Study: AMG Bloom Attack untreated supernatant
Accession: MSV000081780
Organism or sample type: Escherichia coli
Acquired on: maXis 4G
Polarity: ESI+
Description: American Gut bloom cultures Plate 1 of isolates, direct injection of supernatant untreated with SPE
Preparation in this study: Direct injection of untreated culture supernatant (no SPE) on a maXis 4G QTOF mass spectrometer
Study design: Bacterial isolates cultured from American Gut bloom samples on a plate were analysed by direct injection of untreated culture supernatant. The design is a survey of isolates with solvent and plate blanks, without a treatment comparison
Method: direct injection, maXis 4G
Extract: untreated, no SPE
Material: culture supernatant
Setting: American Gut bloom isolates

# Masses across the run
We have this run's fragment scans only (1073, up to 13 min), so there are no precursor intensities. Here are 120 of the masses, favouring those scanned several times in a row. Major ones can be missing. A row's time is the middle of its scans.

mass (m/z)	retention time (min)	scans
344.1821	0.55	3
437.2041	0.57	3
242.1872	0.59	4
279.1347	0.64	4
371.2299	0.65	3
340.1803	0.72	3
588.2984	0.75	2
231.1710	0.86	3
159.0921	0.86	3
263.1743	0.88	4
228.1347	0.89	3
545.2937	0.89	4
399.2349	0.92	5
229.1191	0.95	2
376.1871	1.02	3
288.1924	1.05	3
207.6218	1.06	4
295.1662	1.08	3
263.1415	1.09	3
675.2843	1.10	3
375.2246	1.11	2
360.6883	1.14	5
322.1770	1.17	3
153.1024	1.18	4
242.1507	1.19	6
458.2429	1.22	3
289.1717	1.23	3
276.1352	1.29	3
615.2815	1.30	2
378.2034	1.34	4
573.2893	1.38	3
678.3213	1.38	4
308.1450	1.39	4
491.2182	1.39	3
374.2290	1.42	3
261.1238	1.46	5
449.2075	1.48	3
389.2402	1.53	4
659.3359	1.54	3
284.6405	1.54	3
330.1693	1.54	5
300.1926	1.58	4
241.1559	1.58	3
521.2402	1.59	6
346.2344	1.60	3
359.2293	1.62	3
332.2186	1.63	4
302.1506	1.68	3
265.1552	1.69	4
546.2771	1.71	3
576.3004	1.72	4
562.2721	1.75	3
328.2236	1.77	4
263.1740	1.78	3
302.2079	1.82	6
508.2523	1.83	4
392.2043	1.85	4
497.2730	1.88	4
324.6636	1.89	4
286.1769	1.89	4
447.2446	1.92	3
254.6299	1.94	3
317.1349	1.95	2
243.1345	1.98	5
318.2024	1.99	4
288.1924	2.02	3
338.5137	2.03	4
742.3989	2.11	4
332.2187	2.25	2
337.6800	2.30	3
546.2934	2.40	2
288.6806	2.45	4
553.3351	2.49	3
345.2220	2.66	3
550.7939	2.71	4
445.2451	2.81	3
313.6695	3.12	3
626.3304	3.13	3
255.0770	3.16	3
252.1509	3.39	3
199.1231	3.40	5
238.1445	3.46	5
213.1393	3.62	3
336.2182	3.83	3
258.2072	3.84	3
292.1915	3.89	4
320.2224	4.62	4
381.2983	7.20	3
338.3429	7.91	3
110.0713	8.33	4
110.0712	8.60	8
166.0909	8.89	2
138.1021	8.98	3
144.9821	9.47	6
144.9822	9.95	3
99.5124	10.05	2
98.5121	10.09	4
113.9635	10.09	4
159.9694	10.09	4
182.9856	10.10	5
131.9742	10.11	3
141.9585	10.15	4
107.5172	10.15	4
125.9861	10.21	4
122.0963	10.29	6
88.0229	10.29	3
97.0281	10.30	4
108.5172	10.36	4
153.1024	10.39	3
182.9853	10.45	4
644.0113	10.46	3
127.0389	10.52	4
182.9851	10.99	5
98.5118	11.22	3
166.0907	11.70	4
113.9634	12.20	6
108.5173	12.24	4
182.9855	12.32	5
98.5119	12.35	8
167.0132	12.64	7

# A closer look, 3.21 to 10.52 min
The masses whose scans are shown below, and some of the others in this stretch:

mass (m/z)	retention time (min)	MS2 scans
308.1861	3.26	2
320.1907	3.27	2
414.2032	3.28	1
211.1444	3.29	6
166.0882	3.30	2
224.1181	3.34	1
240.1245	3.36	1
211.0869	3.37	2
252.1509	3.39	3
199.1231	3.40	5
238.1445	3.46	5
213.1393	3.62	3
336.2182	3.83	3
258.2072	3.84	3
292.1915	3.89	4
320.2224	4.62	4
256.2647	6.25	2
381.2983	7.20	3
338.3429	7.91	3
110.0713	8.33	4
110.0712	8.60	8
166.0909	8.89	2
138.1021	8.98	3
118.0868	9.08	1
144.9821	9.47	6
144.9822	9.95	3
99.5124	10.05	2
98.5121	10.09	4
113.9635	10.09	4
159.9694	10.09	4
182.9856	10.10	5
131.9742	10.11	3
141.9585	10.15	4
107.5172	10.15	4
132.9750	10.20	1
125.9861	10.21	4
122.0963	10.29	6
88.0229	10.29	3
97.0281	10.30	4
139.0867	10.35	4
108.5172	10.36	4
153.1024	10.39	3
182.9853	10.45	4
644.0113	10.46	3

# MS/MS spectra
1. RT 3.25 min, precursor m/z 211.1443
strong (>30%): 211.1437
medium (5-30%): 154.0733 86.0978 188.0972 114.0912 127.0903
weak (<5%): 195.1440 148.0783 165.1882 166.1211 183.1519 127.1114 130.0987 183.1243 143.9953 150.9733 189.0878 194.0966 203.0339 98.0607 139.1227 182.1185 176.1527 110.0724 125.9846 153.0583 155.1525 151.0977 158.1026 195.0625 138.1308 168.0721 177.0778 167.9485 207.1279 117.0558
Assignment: Tentatively Cyclo(proline-leucine), CC(C)CC1NC(=O)C2CCCN2C1=O or a related isomer (C11H18N2O2, [M+H]+).

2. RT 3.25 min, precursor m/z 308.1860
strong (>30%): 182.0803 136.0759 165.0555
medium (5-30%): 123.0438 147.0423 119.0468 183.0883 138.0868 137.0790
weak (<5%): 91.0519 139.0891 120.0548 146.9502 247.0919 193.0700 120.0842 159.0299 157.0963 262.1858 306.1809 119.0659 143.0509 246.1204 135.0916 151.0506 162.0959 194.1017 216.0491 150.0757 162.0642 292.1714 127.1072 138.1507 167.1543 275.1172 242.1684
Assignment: Likely Tyr-C8:0, CCCCCCCC(=O)NC(Cc1ccc(O)cc1)C(=O)O or a close isomer (C17H25NO4, [M+H]+). This scan alone may not settle the call. Estimated probability 0.70.
Fragment ions: 123.0438 = C7H7O2+; 136.0759 = C8H10NO+; 165.0555 = C9H9O3+; 182.0803 = C9H12NO3+
Ranked candidates for C17H25NO4 [M+H]+: Tyr-C8:0, CCCCCCCC(=O)NC(Cc1ccc(O)cc1)C(=O)O: 37%; something else: 63%

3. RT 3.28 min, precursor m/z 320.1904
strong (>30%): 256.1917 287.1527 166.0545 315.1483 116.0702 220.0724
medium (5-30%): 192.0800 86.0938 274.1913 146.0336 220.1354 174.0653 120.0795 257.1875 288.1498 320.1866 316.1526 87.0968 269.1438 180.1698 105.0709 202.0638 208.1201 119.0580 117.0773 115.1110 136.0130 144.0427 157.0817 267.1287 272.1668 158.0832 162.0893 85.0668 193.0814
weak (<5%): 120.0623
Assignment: Ion formula probably C15H30NO4S+. This scan alone may not settle the call.

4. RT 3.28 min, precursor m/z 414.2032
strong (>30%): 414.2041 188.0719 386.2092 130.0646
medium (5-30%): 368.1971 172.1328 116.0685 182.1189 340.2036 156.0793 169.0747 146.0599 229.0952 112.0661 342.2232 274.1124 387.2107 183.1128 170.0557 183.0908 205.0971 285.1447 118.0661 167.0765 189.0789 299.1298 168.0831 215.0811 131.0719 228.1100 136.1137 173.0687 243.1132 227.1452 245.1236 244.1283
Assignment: Likely formula C22H27N3O5 ([M+H]+, ion C22H28N3O5+).

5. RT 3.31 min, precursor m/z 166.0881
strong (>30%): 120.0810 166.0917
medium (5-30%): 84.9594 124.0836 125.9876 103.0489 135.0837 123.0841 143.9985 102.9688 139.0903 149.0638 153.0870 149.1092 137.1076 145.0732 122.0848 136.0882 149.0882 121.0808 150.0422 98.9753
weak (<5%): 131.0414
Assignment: Small ions: 120.0810 C8H10N+. Possible markers: 120.0810 (phenylalanine immonium).

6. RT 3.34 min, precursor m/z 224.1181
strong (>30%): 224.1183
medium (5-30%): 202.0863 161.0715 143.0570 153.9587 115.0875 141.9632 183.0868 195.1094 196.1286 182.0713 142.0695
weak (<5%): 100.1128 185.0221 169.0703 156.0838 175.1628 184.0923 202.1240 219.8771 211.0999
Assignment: Ion formula probably C14H14N3+. This scan alone may not settle the call.

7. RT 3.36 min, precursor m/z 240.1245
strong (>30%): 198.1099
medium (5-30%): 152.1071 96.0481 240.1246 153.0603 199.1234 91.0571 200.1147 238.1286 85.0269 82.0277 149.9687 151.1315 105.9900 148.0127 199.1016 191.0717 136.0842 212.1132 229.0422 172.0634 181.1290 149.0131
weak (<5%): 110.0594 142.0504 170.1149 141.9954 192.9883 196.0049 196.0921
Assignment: Ion formula C12H18NO4+; adduct and structure open. This scan alone may not settle the call. Some main peaks are unassigned, so the spectrum may be mixed.

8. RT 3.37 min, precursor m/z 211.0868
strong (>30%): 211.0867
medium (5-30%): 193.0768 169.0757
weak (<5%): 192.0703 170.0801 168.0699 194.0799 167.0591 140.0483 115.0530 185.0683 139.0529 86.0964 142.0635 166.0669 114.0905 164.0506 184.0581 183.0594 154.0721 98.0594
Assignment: Likely formula C13H10N2O ([M+H]+, ion C13H11N2O+). This scan alone may not settle the call. Estimated probability 0.87.
Fragment ions: 169.0757 = C11H9N2+ loss of C2H2O; 193.0768 = C13H9N2+ loss of H2O; 211.0867 = precursor
Ranked candidates for C13H10N2O [M+H]+: 1-acetyl beta carboline, CC(=O)c1nccc2c1[nH]c1ccccc12: 38%; something else: 62%

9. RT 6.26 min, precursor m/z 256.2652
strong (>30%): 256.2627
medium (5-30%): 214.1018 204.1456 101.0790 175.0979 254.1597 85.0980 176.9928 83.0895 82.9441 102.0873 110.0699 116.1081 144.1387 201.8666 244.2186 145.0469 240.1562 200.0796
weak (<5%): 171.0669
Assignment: Ion formula probably C16H34NO+. This scan alone may not settle the call.

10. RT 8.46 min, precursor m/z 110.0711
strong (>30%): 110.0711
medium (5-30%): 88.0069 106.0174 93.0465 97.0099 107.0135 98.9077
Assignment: Ion formula C5H8N3+; adduct and structure open. This scan alone may not settle the call.

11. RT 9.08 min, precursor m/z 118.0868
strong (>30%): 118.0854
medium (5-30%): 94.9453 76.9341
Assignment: Ion formula probably C5H12NO2+. This scan alone may not settle the call.

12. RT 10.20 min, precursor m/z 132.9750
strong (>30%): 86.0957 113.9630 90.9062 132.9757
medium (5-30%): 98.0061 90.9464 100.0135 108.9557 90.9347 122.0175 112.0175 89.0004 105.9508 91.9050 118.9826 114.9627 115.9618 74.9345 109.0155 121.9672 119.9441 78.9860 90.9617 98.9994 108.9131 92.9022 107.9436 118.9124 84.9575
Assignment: Reads as inorganic or metal-containing ion. Estimated probability 0.65.

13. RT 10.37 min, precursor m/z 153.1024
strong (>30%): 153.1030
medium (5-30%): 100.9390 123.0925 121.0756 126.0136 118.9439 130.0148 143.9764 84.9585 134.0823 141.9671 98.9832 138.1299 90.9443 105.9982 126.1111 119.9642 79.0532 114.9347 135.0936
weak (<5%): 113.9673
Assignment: Ion formula probably C8H13N2O+. This scan alone may not settle the call.

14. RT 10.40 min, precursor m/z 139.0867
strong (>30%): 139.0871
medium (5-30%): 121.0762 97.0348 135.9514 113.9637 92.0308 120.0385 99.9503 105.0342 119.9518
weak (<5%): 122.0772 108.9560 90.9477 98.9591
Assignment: Likely formula C7H10N2O ([M+H]+, ion C7H11N2O+).

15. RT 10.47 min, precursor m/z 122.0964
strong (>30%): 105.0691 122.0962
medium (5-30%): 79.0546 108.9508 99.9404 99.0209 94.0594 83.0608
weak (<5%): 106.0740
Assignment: Ion formula C8H12N+; adduct and structure open. This scan alone may not settle the call. Estimated probability 0.98.
Fragment ions: 79.0546 = C6H7+ loss of C2H5N; 105.0691 = C8H9+ loss of NH3; 122.0962 = precursor

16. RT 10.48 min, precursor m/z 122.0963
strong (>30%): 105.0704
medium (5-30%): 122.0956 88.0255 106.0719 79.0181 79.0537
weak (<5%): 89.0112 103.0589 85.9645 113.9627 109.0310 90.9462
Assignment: Ion formula C8H12N+; adduct and structure open. This scan alone may not settle the call. Estimated probability 0.98.
Fragment ions: 79.0537 = C6H7+ loss of C2H5N; 105.0704 = C8H9+ loss of NH3; 122.0956 = precursor

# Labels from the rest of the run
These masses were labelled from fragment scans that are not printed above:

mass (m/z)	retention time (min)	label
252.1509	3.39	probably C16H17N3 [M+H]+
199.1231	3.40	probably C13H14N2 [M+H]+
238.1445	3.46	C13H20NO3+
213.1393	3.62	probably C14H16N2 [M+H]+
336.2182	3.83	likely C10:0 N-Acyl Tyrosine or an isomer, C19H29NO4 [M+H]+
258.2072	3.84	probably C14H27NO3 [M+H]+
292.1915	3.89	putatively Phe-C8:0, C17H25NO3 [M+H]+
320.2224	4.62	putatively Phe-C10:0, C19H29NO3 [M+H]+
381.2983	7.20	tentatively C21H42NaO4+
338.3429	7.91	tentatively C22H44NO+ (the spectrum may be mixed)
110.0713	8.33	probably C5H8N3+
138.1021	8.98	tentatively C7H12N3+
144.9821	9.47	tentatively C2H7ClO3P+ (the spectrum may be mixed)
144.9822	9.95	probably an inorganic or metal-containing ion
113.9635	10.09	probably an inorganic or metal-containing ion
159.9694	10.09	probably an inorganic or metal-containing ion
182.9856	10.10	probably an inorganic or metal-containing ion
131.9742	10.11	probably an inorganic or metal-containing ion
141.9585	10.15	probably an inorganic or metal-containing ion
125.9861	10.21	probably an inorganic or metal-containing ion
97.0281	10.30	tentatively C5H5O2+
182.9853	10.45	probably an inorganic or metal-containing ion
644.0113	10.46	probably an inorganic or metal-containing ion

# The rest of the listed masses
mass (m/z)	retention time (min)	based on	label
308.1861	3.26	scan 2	likely Tyr-C8:0 or an isomer, C17H25NO4 [M+H]+
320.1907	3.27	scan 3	tentatively C15H30NO4S+
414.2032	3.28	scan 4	probably C22H27N3O5 [M+H]+
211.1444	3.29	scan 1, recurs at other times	tentatively Cyclo(proline-leucine) or an isomer, C11H18N2O2 [M+H]+ (perhaps background, or a peak's tail)
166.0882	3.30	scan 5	no label
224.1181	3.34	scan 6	tentatively C14H14N3+
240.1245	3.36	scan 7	probably C12H18NO4+ (the spectrum may be mixed)
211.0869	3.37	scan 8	probably C13H10N2O [M+H]+
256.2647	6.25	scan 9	tentatively C16H34NO+
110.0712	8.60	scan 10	probably C5H8N3+
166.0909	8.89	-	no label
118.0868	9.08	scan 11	tentatively C5H12NO2+
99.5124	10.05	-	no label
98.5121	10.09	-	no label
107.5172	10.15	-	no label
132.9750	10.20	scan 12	probably an inorganic or metal-containing ion
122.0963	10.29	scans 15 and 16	probably C8H12N+
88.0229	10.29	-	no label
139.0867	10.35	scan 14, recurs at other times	probably C7H10N2O [M+H]+ (perhaps background, or a peak's tail)
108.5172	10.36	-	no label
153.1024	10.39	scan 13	tentatively C8H13N2O+